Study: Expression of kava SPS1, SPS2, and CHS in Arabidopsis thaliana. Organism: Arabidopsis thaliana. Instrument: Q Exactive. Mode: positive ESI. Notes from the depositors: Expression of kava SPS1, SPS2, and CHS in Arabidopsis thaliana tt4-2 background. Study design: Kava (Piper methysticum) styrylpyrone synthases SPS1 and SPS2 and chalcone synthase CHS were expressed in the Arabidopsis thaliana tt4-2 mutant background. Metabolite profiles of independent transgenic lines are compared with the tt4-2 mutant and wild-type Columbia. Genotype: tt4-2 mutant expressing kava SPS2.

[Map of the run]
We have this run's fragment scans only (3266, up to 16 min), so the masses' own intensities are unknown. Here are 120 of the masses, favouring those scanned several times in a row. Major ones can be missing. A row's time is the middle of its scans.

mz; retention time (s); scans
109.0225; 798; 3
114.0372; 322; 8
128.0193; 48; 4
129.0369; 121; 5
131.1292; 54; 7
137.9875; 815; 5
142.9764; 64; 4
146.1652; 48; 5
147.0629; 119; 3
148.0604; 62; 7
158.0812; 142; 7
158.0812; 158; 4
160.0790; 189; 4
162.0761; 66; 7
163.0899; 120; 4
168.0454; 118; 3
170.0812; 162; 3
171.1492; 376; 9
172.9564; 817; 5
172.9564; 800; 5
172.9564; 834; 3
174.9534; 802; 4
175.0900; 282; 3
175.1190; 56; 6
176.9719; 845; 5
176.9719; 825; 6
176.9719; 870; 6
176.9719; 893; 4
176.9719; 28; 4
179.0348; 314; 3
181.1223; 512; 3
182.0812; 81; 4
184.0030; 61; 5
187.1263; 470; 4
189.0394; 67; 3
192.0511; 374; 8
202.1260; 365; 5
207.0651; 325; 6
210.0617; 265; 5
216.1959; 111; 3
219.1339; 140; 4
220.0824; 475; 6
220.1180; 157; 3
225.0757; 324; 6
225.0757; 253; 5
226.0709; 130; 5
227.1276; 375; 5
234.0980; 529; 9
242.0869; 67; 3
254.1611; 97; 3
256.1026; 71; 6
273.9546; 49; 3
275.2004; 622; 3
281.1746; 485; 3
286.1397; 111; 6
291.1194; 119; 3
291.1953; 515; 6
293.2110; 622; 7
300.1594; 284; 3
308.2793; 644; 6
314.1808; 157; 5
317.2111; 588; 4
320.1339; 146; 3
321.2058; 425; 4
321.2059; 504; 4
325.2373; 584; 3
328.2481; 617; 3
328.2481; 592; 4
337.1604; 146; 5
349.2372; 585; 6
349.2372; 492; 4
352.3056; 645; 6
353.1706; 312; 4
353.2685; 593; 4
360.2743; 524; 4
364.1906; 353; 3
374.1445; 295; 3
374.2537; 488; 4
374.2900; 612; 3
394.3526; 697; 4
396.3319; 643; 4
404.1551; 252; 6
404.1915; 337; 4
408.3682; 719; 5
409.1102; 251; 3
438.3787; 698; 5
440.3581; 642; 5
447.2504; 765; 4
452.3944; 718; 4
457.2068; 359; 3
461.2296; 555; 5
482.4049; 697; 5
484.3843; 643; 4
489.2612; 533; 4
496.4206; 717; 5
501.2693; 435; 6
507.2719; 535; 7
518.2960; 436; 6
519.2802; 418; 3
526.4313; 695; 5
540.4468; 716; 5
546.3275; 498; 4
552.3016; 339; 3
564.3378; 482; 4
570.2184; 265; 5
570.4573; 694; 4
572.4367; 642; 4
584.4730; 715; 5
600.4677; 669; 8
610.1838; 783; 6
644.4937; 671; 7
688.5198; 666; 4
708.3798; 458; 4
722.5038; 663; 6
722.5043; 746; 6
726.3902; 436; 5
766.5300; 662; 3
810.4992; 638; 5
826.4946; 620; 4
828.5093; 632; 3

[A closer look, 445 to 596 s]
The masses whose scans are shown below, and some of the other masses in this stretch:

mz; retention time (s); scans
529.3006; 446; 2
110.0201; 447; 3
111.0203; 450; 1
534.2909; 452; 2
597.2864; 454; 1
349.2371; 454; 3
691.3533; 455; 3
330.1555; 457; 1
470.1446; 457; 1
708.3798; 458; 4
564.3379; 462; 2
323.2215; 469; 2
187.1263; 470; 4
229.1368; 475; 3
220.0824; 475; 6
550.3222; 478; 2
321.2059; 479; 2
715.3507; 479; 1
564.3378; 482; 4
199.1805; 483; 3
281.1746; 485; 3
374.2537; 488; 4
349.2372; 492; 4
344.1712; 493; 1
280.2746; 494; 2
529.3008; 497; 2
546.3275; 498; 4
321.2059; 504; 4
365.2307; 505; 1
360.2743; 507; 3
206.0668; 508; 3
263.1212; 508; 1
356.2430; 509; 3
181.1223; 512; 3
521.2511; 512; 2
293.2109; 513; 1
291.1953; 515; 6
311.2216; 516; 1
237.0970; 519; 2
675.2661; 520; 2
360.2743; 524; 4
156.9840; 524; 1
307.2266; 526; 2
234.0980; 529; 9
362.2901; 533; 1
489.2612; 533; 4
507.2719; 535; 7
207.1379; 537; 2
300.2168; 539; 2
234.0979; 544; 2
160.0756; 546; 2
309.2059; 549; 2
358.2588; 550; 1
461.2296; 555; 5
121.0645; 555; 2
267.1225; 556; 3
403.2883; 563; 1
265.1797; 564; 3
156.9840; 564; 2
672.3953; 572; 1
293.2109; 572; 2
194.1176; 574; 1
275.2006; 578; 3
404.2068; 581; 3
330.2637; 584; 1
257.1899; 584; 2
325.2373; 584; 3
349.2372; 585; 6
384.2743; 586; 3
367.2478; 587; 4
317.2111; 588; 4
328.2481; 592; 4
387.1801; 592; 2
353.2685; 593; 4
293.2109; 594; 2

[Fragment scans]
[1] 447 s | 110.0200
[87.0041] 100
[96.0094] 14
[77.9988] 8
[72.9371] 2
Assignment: Reads as inorganic or metal-containing ion.

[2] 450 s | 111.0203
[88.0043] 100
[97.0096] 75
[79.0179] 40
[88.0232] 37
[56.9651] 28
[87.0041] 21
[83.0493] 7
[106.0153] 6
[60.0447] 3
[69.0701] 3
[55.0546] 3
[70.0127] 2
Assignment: No confident formula. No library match.

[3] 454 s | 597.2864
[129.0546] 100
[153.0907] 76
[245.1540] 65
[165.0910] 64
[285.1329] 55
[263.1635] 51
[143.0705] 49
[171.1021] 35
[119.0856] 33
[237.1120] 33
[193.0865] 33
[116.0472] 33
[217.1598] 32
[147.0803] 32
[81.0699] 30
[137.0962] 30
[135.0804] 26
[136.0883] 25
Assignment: Low-mass fragments fit 171.1021 C9H15O3+, 165.0910 C10H13O2+, 143.0705 C7H11O3+, 137.0962 C9H13O+, 135.0804 C9H11O+, 129.0546 C6H9O3+, 119.0856 C9H11+, 81.0699 C6H9+. Candidate ion formulas, none certain: C25H45N2O14+, score 0.36. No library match.

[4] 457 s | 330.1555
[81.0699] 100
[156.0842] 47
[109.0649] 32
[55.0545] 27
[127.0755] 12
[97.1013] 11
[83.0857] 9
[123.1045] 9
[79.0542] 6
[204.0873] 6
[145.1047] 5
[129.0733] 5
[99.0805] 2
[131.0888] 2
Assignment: Candidate ion formulas, none certain: C16H28NO2S2+, score 0.81. Top candidate: [M+H]+ of C16H27NO2S2. Under C16H28NO2S2+: fragment formulas: 204.0873 C9H18NS2+, 156.0842 C8H14NS+, 145.1047 C8H17S+, 129.0733 C7H13S+, 127.0755 C7H11O2+, 109.0649 C7H9O+, 97.1013 C7H13+, 83.0857 C6H11+, 81.0699 C6H9+, 79.0542 C6H7+, 55.0545 C4H7+. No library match.

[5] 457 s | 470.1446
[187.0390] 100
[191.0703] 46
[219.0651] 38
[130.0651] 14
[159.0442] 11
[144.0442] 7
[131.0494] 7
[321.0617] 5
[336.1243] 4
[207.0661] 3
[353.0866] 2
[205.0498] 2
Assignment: Ion formula probably C24H24NO9+. This ion alone may not settle the call.
Peaks:
- 219.0651 C12H11O4+
- 191.0703 C11H11O3+
- 187.0390 C11H7O3+
- 159.0442 C10H7O2+
- 144.0442 C9H6NO+
- 131.0494 C9H7O+
- 130.0651 C9H8N+

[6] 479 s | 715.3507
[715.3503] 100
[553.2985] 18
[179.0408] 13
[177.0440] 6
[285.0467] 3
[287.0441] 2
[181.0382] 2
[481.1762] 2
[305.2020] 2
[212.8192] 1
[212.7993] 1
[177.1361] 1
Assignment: Ion formula probably C33H56NaO15+. This ion alone may not settle the call.

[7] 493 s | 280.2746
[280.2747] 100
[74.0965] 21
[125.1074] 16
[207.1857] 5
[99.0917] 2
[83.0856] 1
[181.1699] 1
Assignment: C17H34N3+; most likely C17H33N3 as [M+H]+. No structure assigned. Likely class: Organonitrogen compounds.
Peaks:
- 280.2747 C17H34N3+ precursor
- 207.1857 C13H23N2+ (C4H11N lost)
- 125.1074 C7H13N2+
- 99.0917 C5H11N2+
- 83.0856 C6H11+
- 74.0965 C4H12N+
Possible structures for C17H33N3 [M+H]+ (probability):
- 2,3-dicyclohexyl-1,1-diethylguanidine, CCN(CC)C(=NC1CCCCC1)NC1CCCCC1: 34%
- not listed: 66%

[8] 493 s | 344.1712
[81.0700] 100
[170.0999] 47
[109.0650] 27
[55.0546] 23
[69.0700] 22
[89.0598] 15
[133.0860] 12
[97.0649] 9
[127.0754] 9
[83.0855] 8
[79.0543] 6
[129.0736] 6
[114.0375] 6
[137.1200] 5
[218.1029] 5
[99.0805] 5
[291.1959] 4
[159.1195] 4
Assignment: Low-mass fragments fit 133.0860 C6H13O3+, 127.0754 C7H11O2+, 109.0650 C7H9O+, 97.0649 C6H9O+, 89.0598 C4H9O2+, 83.0855 C6H11+, 81.0700 C6H9+, 79.0543 C6H7+, 69.0700 C5H9+, 55.0546 C4H7+. No confident formula. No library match.

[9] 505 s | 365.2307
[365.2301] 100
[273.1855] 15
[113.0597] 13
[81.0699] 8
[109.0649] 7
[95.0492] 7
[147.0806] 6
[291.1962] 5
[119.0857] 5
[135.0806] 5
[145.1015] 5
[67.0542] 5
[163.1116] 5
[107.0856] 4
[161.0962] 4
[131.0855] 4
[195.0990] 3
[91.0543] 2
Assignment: Low-mass fragments fit 163.1116 C11H15O+, 145.1015 C11H13+, 135.0806 C9H11O+, 131.0855 C10H11+, 119.0857 C9H11+, 113.0597 C6H9O2+, 109.0649 C7H9O+, 107.0856 C8H11+, 95.0492 C6H7O+, 91.0543 C7H7+, 81.0699 C6H9+, 67.0542 C5H7+. Often a marker: 91.0543 (benzyl or tropylium); isomers are possible. No confident formula. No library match. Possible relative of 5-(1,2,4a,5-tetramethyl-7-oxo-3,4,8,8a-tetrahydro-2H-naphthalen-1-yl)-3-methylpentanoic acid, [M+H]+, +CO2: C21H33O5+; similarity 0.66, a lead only.

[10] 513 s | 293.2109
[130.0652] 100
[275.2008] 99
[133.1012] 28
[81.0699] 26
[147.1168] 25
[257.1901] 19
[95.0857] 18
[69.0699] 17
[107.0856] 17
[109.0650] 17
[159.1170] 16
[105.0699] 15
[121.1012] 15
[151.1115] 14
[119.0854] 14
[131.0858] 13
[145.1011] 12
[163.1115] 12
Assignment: C18H29O3+; most likely C18H28O3 as [M+H]+. No structure assigned.
Peaks:
- 275.2008 C18H27O2+ (H2O lost)
- 257.1901 C18H25O+ (2 H2O lost)
- 163.1115 C11H15O+
- 159.1170 C12H15+
- 151.1115 C10H15O+
- 147.1168 C11H15+
- 145.1011 C11H13+
- 133.1012 C10H13+
- 131.0858 C10H11+
- 121.1012 C9H13+
- 119.0854 C9H11+
- 109.0650 C7H9O+
- 107.0856 C8H11+
- 105.0699 C8H9+
- 95.0857 C7H11+
- 81.0699 C6H9+
- 69.0699 C5H9+
Possible structures for C18H28O3 [M+H]+ (probability):
- FA 18:4+1O, CCC=CCC1C(=O)C=CC1CCCCCCCC(=O)O: 7%
- 10-OPDA, CCC=CCC1C=CC(=O)C1CCCCCCCC(=O)O: 3%
- not listed: 90%

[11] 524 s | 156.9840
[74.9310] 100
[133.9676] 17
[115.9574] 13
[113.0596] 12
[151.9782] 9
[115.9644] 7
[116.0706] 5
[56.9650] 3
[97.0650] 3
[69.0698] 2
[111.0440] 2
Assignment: Reads as inorganic or metal-containing ion.

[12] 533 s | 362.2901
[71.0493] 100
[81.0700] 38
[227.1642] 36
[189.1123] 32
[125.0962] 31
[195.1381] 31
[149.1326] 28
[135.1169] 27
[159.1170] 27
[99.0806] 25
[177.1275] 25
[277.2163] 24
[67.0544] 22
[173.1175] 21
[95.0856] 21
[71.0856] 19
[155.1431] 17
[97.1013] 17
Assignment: Tentatively the lipid FA 19:1;O3 (C19H36O5, [M+NH4]+).
Peaks:
- 277.2163 C18H29O2+
- 195.1381 C12H19O2+
- 189.1123 C9H17O4+
- 177.1275 C12H17O+
- 173.1175 C9H17O3+
- 159.1170 C12H15+
- 155.1431 C10H19O+
- 149.1326 C11H17+
- 135.1169 C10H15+
- 125.0962 C8H13O+
- 99.0806 C6H11O+
- 97.1013 C7H13+
- 95.0856 C7H11+
- 81.0700 C6H9+
- 71.0856 C5H11+
- 71.0493 C4H7O+
- 67.0544 C5H7+

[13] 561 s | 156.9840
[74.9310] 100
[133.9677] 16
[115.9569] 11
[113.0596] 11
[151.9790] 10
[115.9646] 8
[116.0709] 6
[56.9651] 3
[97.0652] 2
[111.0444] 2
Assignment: Reads as inorganic or metal-containing ion.

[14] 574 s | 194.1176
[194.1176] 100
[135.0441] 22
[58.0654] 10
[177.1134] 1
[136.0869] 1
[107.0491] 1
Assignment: [M]+ of C11H16NO2; a weak lead is (4-carboxyphenyl)methyl-trimethylazanium, C[N+](C)(C)Cc1ccc(C(=O)O)cc1 or something close to it.
Peaks:
- 194.1176 C11H16NO2+ precursor
- 135.0441 C8H7O2+ (C3H9N lost)
- 58.0654 C3H8N+
Possible structures for C11H16NO2 [M]+ (probability):
- (4-carboxyphenyl)methyl-trimethylazanium, C[N+](C)(C)Cc1ccc(C(=O)O)cc1: 35%
- (3-carboxyphenyl)methyl-trimethylazanium, C[N+](C)(C)Cc1cccc(C(=O)O)c1: 6%
- not listed: 59%

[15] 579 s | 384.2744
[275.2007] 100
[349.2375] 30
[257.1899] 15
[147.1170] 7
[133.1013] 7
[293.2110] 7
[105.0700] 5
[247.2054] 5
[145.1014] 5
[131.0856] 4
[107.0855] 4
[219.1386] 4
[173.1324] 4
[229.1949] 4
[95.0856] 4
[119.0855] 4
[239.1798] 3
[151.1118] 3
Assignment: C21H38NO5+; most likely C21H34O5 as [M+NH4]+. No structure assigned. Likely class: Fatty Acyls.
Peaks:
- 349.2375 C21H33O4+ (H2O + NH3 lost)
- 293.2110 C18H29O3+ (C3H9NO2 lost)
- 275.2007 C18H27O2+
- 257.1899 C18H25O+
- 247.2054 C17H27O+
- 147.1170 C11H15+
- 145.1014 C11H13+
- 133.1013 C10H13+
- 131.0856 C10H11+
- 107.0855 C8H11+
- 105.0700 C8H9+
Possible structures for C21H34O5 [M+NH4]+ (probability):
- CCC=CCC1C(=O)C=CC1CCCCCCCC(=O)OCC(O)CO: 10%
- not listed: 90%

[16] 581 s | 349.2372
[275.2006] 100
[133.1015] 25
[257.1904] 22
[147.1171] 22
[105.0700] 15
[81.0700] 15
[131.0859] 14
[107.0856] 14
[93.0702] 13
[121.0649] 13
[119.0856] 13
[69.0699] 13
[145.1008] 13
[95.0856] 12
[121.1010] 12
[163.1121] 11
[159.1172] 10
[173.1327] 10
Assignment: Comes out with scan 15, and the two masses fit one molecule, C21H34O5, as [M+NH4]+ there and [M+H-H2O]+ here. So this ion is probably C21H33O4+.
Peaks:
- 275.2006 C18H27O2+ (C3H6O2 lost)
- 257.1904 C18H25O+ (C3H8O3 lost)
- 173.1327 C13H17+
- 163.1121 C11H15O+
- 159.1172 C12H15+
- 147.1171 C11H15+
- 145.1008 C11H13+
- 133.1015 C10H13+
- 131.0859 C10H11+
- 121.1010 C9H13+
- 121.0649 C8H9O+
- 119.0856 C9H11+
- 107.0856 C8H11+
- 105.0700 C8H9+
- 95.0856 C7H11+
- 93.0702 C7H9+
- 81.0700 C6H9+
- 69.0699 C5H9+

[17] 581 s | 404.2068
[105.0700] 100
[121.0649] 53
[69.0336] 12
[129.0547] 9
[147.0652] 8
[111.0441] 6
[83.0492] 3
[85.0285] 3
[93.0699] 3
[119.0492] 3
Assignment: C22H30NO6+; most likely C22H26O6 as [M+NH4]+. No structure assigned.
Peaks:
- 147.0652 C6H11O4+
- 129.0547 C6H9O3+
- 121.0649 C8H9O+
- 111.0441 C6H7O2+
- 105.0700 C8H9+
- 69.0336 C4H5O+
Possible structures for C22H26O6 [M+NH4]+ (probability):
- Cc1ccc(C2OC3COC(c4ccc(C)cc4)OC3C(C(O)CO)O2)cc1: 47%
- Cc1ccc(C2OCC(C(O)C(O)C3COC(c4ccc(C)cc4)O3)O2)cc1: 9%
- Cc1ccccc1C1OC2COC(c3ccccc3C)OC2C(C(O)CO)O1: 4%
- Cc1ccc(C2OCC(C3OC(c4ccc(C)cc4)OC3C(O)CO)O2)cc1: 3%
- not listed: 37%

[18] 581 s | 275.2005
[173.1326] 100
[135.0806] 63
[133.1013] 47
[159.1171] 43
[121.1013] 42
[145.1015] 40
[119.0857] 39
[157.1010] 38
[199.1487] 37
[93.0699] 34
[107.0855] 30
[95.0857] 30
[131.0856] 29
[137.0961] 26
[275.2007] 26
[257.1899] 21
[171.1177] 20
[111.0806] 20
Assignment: Composition C18H27O2+; not identified further. Likely class: Prenol lipids.
Peaks:
- 275.2007 C18H27O2+ precursor
- 257.1899 C18H25O+ (H2O lost)
- 199.1487 C15H19+ (C3H8O2 lost)
- 173.1326 C13H17+
- 171.1177 C13H15+
- 159.1171 C12H15+
- 157.1010 C12H13+
- 145.1015 C11H13+
- 137.0961 C9H13O+
- 135.0806 C9H11O+
- 133.1013 C10H13+
- 131.0856 C10H11+
- 121.1013 C9H13+
- 119.0857 C9H11+
- 111.0806 C7H11O+
- 107.0855 C8H11+
- 95.0857 C7H11+
- 93.0699 C7H9+

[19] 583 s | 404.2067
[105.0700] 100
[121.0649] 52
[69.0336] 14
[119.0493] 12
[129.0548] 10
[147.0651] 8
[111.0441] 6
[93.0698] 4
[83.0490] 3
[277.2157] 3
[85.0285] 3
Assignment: C22H30NO6+; most likely C22H26O6 as [M+NH4]+. No structure assigned.
Peaks:
- 147.0651 C6H11O4+
- 129.0548 C6H9O3+
- 121.0649 C8H9O+
- 119.0493 C8H7O+
- 111.0441 C6H7O2+
- 105.0700 C8H9+
- 69.0336 C4H5O+
Possible structures for C22H26O6 [M+NH4]+ (probability):
- Cc1ccc(C2OC3COC(c4ccc(C)cc4)OC3C(C(O)CO)O2)cc1: 47%
- Cc1ccc(C2OCC(C(O)C(O)C3COC(c4ccc(C)cc4)O3)O2)cc1: 9%
- Cc1ccccc1C1OC2COC(c3ccccc3C)OC2C(C(O)CO)O1: 4%
- Cc1ccc(C2OCC(C3OC(c4ccc(C)cc4)OC3C(O)CO)O2)cc1: 3%
- not listed: 37%

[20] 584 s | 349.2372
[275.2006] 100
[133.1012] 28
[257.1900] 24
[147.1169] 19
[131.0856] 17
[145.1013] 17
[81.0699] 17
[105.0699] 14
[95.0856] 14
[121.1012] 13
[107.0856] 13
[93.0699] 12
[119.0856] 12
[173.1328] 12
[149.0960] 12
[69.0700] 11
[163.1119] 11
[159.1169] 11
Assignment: Elutes with scan 15, and together they fit one molecule, C21H34O5, as [M+NH4]+ there and [M+H-H2O]+ here. That would make the ion C21H33O4+.
Peaks:
- 275.2006 C18H27O2+ (C3H6O2 lost)
- 257.1900 C18H25O+ (C3H8O3 lost)
- 173.1328 C13H17+
- 163.1119 C11H15O+
- 159.1169 C12H15+
- 149.0960 C10H13O+
- 147.1169 C11H15+
- 145.1013 C11H13+
- 133.1012 C10H13+
- 131.0856 C10H11+
- 121.1012 C9H13+
- 119.0856 C9H11+
- 107.0856 C8H11+
- 105.0699 C8H9+
- 95.0856 C7H11+
- 93.0699 C7H9+
- 81.0699 C6H9+
- 69.0700 C5H9+

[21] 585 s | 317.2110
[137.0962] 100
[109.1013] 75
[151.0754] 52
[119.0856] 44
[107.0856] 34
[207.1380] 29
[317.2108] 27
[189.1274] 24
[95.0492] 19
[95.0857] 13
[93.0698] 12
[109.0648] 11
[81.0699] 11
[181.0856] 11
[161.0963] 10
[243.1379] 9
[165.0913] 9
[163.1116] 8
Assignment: Composition C20H29O3+; not identified further.
Peaks:
- 317.2108 C20H29O3+ precursor
- 243.1379 C16H19O2+ (C4H10O lost)
- 207.1380 C13H19O2+
- 189.1274 C13H17O+
- 181.0856 C10H13O3+
- 165.0913 C10H13O2+
- 163.1116 C11H15O+
- 161.0963 C11H13O+
- 151.0754 C9H11O2+
- 137.0962 C9H13O+
- 119.0856 C9H11+
- 109.1013 C8H13+
- 109.0648 C7H9O+
- 107.0856 C8H11+
- 95.0857 C7H11+
- 95.0492 C6H7O+
- 93.0698 C7H9+
- 81.0699 C6H9+

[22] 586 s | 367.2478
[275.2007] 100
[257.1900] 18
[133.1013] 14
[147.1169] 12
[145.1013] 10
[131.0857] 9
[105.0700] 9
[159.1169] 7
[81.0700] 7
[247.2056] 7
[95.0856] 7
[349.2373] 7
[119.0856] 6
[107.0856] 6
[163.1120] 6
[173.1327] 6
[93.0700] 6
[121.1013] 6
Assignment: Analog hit: FA 18:2;O3 | [M+H-H2O]+ | delta +56.0262 | +C3H4O. 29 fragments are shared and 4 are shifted. Ion formula C21H35O5+. The link is tentative.
Peaks:
- 349.2373 C21H33O4+ (H2O lost)
- 275.2007 C18H27O2+ (C3H8O3 lost)
- 257.1900 C18H25O+
- 173.1327 C13H17+
- 163.1120 C11H15O+
- 159.1169 C12H15+
- 147.1169 C11H15+
- 145.1013 C11H13+
- 133.1013 C10H13+
- 131.0857 C10H11+
- 121.1013 C9H13+
- 119.0856 C9H11+
- 107.0856 C8H11+
- 105.0700 C8H9+
- 95.0856 C7H11+
- 93.0700 C7H9+
- 81.0700 C6H9+

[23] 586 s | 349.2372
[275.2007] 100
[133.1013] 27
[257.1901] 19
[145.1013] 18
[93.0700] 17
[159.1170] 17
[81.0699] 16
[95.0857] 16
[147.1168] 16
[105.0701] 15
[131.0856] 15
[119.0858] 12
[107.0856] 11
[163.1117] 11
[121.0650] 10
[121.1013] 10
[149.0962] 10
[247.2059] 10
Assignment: Comes out with scan 15, and the two masses fit one molecule, C21H34O5, as [M+NH4]+ there and [M+H-H2O]+ here. That would make the ion C21H33O4+.
Peaks:
- 275.2007 C18H27O2+ (C3H6O2 lost)
- 257.1901 C18H25O+ (C3H8O3 lost)
- 247.2059 C17H27O+
- 163.1117 C11H15O+
- 159.1170 C12H15+
- 149.0962 C10H13O+
- 147.1168 C11H15+
- 145.1013 C11H13+
- 133.1013 C10H13+
- 131.0856 C10H11+
- 121.1013 C9H13+
- 121.0650 C8H9O+
- 119.0858 C9H11+
- 107.0856 C8H11+
- 105.0701 C8H9+
- 95.0857 C7H11+
- 93.0700 C7H9+
- 81.0699 C6H9+

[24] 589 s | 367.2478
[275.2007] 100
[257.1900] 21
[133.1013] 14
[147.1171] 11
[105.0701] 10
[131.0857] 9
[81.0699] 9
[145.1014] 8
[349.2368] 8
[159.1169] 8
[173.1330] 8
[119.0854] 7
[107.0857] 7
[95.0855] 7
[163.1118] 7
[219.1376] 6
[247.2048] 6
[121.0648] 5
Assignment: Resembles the [M+H-H2O]+ spectrum of FA 18:2;O3 (m/z 311.2217); the precursor differs by +C3H4O. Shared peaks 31, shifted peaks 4. Ion formula C21H35O5+. The formula is firmer than the structure.
Peaks:
- 349.2368 C21H33O4+ (H2O lost)
- 275.2007 C18H27O2+ (C3H8O3 lost)
- 257.1900 C18H25O+
- 219.1376 C14H19O2+
- 173.1330 C13H17+
- 163.1118 C11H15O+
- 159.1169 C12H15+
- 147.1171 C11H15+
- 145.1014 C11H13+
- 133.1013 C10H13+
- 131.0857 C10H11+
- 119.0854 C9H11+
- 107.0857 C8H11+
- 105.0701 C8H9+
- 95.0855 C7H11+
- 81.0699 C6H9+

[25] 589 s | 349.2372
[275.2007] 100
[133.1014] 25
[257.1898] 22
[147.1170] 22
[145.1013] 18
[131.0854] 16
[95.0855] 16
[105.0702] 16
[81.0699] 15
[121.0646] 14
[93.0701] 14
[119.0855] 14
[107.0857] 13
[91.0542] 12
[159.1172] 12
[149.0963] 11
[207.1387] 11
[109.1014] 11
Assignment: Comes out with scan 15, and together they fit one molecule, C21H34O5, as [M+NH4]+ there and [M+H-H2O]+ here. That would make the ion C21H33O4+.
Peaks:
- 275.2007 C18H27O2+ (C3H6O2 lost)
- 257.1898 C18H25O+ (C3H8O3 lost)
- 207.1387 C13H19O2+
- 159.1172 C12H15+
- 149.0963 C10H13O+
- 147.1170 C11H15+
- 145.1013 C11H13+
- 133.1014 C10H13+
- 131.0854 C10H11+
- 121.0646 C8H9O+
- 119.0855 C9H11+
- 109.1014 C8H13+
- 107.0857 C8H11+
- 105.0702 C8H9+
- 95.0855 C7H11+
- 93.0701 C7H9+
- 91.0542 C7H7+
- 81.0699 C6H9+

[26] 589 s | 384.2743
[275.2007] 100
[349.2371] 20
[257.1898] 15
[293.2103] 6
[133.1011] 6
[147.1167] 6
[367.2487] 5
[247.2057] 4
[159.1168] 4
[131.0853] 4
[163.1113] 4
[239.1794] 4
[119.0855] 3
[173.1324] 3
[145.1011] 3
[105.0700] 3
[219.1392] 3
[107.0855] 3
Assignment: Composition C21H38NO5+; not identified further. Likely class: Fatty Acyls.
Peaks:
- 367.2487 C21H35O5+ (NH3 lost)
- 349.2371 C21H33O4+ (H2O + NH3 lost)
- 293.2103 C18H29O3+ (C3H9NO2 lost)
- 275.2007 C18H27O2+
- 257.1898 C18H25O+
- 247.2057 C17H27O+
- 159.1168 C12H15+
- 147.1167 C11H15+
- 133.1011 C10H13+

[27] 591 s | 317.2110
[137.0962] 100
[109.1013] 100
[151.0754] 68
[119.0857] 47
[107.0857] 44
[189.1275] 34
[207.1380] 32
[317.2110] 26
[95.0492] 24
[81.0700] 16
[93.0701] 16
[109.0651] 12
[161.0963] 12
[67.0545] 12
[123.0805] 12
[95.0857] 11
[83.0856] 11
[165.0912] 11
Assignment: Composition C20H29O3+; not identified further.
Peaks:
- 317.2110 C20H29O3+ precursor
- 207.1380 C13H19O2+
- 189.1275 C13H17O+
- 165.0912 C10H13O2+
- 161.0963 C11H13O+
- 151.0754 C9H11O2+
- 137.0962 C9H13O+
- 123.0805 C8H11O+
- 119.0857 C9H11+
- 109.1013 C8H13+
- 109.0651 C7H9O+
- 107.0857 C8H11+
- 95.0857 C7H11+
- 95.0492 C6H7O+
- 93.0701 C7H9+
- 83.0856 C6H11+
- 81.0700 C6H9+
- 67.0545 C5H7+

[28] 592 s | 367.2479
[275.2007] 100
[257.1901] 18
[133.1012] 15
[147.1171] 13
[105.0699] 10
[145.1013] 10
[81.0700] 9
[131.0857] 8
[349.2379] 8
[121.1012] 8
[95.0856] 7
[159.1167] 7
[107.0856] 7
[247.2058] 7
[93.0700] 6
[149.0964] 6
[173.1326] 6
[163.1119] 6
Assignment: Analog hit: FA 18:2;O3 | [M+H-H2O]+ | delta +56.0262 | +C3H4O. (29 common, 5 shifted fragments) That gives C21H35O5+. Treat the relationship as a lead only.
Peaks:
- 349.2379 C21H33O4+ (H2O lost)
- 275.2007 C18H27O2+ (C3H8O3 lost)
- 257.1901 C18H25O+
- 173.1326 C13H17+
- 163.1119 C11H15O+
- 159.1167 C12H15+
- 149.0964 C10H13O+
- 147.1171 C11H15+
- 145.1013 C11H13+
- 133.1012 C10H13+
- 131.0857 C10H11+
- 121.1012 C9H13+
- 107.0856 C8H11+
- 105.0699 C8H9+
- 95.0856 C7H11+
- 93.0700 C7H9+
- 81.0700 C6H9+

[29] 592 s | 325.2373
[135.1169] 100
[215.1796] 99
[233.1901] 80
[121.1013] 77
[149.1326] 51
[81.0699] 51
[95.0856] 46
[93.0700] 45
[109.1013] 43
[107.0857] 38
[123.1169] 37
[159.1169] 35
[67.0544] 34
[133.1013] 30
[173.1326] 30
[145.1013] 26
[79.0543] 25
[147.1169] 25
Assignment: Likely the lipid MG 16:3 (C19H32O4, [M+H]+).
Peaks:
- 233.1901 C16H25O+ (C3H8O3 lost)
- 215.1796 C16H23+
- 173.1326 C13H17+
- 159.1169 C12H15+
- 149.1326 C11H17+
- 147.1169 C11H15+
- 145.1013 C11H13+
- 135.1169 C10H15+
- 133.1013 C10H13+
- 123.1169 C9H15+
- 121.1013 C9H13+
- 109.1013 C8H13+
- 107.0857 C8H11+
- 95.0856 C7H11+
- 93.0700 C7H9+
- 81.0699 C6H9+
- 79.0543 C6H7+
- 67.0544 C5H7+

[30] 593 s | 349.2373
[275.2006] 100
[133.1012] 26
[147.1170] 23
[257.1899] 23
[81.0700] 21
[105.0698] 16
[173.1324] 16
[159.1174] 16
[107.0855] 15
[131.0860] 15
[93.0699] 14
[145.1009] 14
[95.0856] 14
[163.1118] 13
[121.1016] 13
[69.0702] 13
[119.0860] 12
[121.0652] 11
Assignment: This mass peaks at the same time as that of scan 15, and together they fit one molecule, C21H34O5, as [M+NH4]+ there and [M+H-H2O]+ here. So this ion is probably C21H33O4+.
Peaks:
- 275.2006 C18H27O2+ (C3H6O2 lost)
- 257.1899 C18H25O+ (C3H8O3 lost)
- 173.1324 C13H17+
- 163.1118 C11H15O+
- 159.1174 C12H15+
- 147.1170 C11H15+
- 145.1009 C11H13+
- 133.1012 C10H13+
- 131.0860 C10H11+
- 121.1016 C9H13+
- 121.0652 C8H9O+
- 119.0860 C9H11+
- 107.0855 C8H11+
- 105.0698 C8H9+
- 95.0856 C7H11+
- 93.0699 C7H9+
- 81.0700 C6H9+
- 69.0702 C5H9+

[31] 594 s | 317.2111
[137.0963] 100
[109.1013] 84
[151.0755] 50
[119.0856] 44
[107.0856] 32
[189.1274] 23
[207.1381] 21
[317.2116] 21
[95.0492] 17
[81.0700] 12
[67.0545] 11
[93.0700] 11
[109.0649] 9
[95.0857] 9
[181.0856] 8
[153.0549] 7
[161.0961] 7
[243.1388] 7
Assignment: C20H29O3+; most likely C20H28O3 as [M+H]+. No structure assigned.
Peaks:
- 317.2116 C20H29O3+ precursor
- 243.1388 C16H19O2+ (C4H10O lost)
- 207.1381 C13H19O2+
- 189.1274 C13H17O+
- 181.0856 C10H13O3+
- 161.0961 C11H13O+
- 153.0549 C8H9O3+
- 151.0755 C9H11O2+
- 137.0963 C9H13O+
- 119.0856 C9H11+
- 109.1013 C8H13+
- 109.0649 C7H9O+
- 107.0856 C8H11+
- 95.0857 C7H11+
- 95.0492 C6H7O+
- 93.0700 C7H9+
- 81.0700 C6H9+
- 67.0545 C5H7+
Possible structures for C20H28O3 [M+H]+ (probability):
- hydroxyretinoate, CC(C=CC1=C(C)C(O)CCC1(C)C)=CC=CC(C)=CC(=O)O: 18%
- CC(C=CC1=C(C)C(=O)C(O)CC1(C)C)=CC=CC(C)=CCO: 7%
- CC(C=CC=C(C)C=CC(=O)C1(C)CC(O)CC1(C)C)=CC=O: 5%
- CC(C=CC=C(C)C=CC12OC1(C)CC(O)CC2(C)C)=CC=O (in silico): 3%
- not listed: 67%

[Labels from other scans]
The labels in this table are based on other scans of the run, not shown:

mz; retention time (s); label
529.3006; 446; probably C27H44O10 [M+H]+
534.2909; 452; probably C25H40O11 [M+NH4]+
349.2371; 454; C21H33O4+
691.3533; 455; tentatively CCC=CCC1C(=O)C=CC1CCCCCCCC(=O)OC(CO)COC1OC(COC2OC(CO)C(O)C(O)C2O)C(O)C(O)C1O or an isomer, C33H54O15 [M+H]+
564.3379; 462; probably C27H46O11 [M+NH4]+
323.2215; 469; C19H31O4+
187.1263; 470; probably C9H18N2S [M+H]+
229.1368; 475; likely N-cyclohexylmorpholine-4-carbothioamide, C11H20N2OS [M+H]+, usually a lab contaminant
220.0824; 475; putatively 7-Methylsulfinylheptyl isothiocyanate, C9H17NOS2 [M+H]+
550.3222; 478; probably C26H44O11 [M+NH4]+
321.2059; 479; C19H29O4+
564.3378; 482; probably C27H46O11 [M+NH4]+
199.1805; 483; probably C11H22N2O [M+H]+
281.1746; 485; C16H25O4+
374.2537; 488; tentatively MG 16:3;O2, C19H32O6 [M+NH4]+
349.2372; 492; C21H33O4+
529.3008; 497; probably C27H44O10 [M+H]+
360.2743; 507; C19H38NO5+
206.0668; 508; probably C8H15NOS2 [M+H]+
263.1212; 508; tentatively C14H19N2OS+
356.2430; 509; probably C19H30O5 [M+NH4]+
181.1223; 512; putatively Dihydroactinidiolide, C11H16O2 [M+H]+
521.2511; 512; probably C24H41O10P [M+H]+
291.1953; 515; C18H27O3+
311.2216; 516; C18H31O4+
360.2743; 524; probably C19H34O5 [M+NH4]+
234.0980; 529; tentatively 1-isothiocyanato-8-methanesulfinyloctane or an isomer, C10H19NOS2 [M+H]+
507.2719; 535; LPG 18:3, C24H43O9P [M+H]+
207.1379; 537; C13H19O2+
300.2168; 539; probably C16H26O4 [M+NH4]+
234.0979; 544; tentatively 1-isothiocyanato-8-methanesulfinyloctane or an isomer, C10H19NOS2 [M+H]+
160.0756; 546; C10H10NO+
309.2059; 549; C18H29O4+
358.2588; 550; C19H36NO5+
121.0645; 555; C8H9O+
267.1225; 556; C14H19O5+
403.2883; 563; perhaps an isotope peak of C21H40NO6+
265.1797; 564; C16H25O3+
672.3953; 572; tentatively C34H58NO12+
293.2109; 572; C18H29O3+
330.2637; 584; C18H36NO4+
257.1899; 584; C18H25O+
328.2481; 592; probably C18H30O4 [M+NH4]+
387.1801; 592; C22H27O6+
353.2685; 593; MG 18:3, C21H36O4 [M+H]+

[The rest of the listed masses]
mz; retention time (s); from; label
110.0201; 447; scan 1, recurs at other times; probably an inorganic or metal-containing ion (perhaps background, or a peak's tail)
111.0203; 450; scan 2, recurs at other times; no label (perhaps background, or a peak's tail)
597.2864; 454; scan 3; no label
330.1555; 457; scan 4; no label
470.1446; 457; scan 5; tentatively C24H24NO9+
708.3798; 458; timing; probably [M+NH4]+ of the molecule that gives 691.3533 (C33H54O15)
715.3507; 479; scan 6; tentatively C33H56NaO15+
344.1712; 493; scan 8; no label
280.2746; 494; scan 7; probably C17H33N3 [M+H]+
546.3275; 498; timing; probably [M+NH4]+ of the molecule that gives 529.3008 (C27H44O10)
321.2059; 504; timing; probably [M+H-H2O]+ of the molecule that gives 356.2430 (C19H30O5)
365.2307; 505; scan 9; no label
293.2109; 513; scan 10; probably C18H28O3 [M+H]+
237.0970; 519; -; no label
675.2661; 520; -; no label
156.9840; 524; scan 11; probably an inorganic or metal-containing ion
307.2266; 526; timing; probably [M+H-2H2O]+ of the molecule that gives 360.2743 (C19H34O5)
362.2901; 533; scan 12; tentatively FA 19:1;O3, C19H36O5 [M+NH4]+
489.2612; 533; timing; probably [M+H-H2O]+ of the molecule that gives 507.2719 (LPG 18:3)
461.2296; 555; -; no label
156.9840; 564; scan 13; probably an inorganic or metal-containing ion
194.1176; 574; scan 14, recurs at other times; tentatively (4-carboxyphenyl)methyl-trimethylazanium or an isomer, C11H16NO2 [M]+, usually a lab contaminant (perhaps background, or a peak's tail)
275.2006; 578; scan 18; C18H27O2+
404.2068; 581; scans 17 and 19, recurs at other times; probably C22H26O6 [M+NH4]+ (perhaps background, or a peak's tail)
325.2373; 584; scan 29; likely MG 16:3, C19H32O4 [M+H]+
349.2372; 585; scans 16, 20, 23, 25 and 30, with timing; probably [M+H-H2O]+ of the molecule that gives 384.2743 (C21H34O5)
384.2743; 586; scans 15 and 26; probably C21H34O5 [M+NH4]+
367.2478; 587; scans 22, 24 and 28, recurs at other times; C21H35O5+ (perhaps background, or a peak's tail)
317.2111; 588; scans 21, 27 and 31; probably C20H28O3 [M+H]+
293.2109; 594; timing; probably [M+H-H2O]+ of the molecule that gives 328.2481 (C18H30O4)

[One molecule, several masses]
- At 455 s, 2 masses probably come from one molecule, tentatively CCC=CCC1C(=O)C=CC1CCCCCCCC(=O)OC(CO)COC1OC(COC2OC(CO)C(O)C(O)C2O)C(O)C(O)C1O or an isomer (C33H54O15): 691.3533 [M+H]+ and 708.3798 [M+NH4]+.
- At 497 s, 2 masses probably come from one molecule, C27H44O10: 529.3008 [M+H]+ and 546.3275 [M+NH4]+.
- At 509 s, 2 masses probably come from one molecule, C19H30O5: 356.2430 [M+NH4]+ and 321.2059 [M+H-H2O]+.
- At 524 s, 2 masses probably come from one molecule, C19H34O5: 360.2743 [M+NH4]+ and 307.2266 [M+H-2H2O]+.
- At 535 s, 2 masses probably come from one molecule, LPG 18:3 (C24H43O9P): 507.2719 [M+H]+ and 489.2612 [M+H-H2O]+.
- At 586 s, 2 masses probably come from one molecule, C21H34O5: 384.2743 [M+NH4]+ and 349.2372 [M+H-H2O]+.
- At 592 s, 2 masses probably come from one molecule, C18H30O4: 328.2481 [M+NH4]+ and 293.2109 [M+H-H2O]+.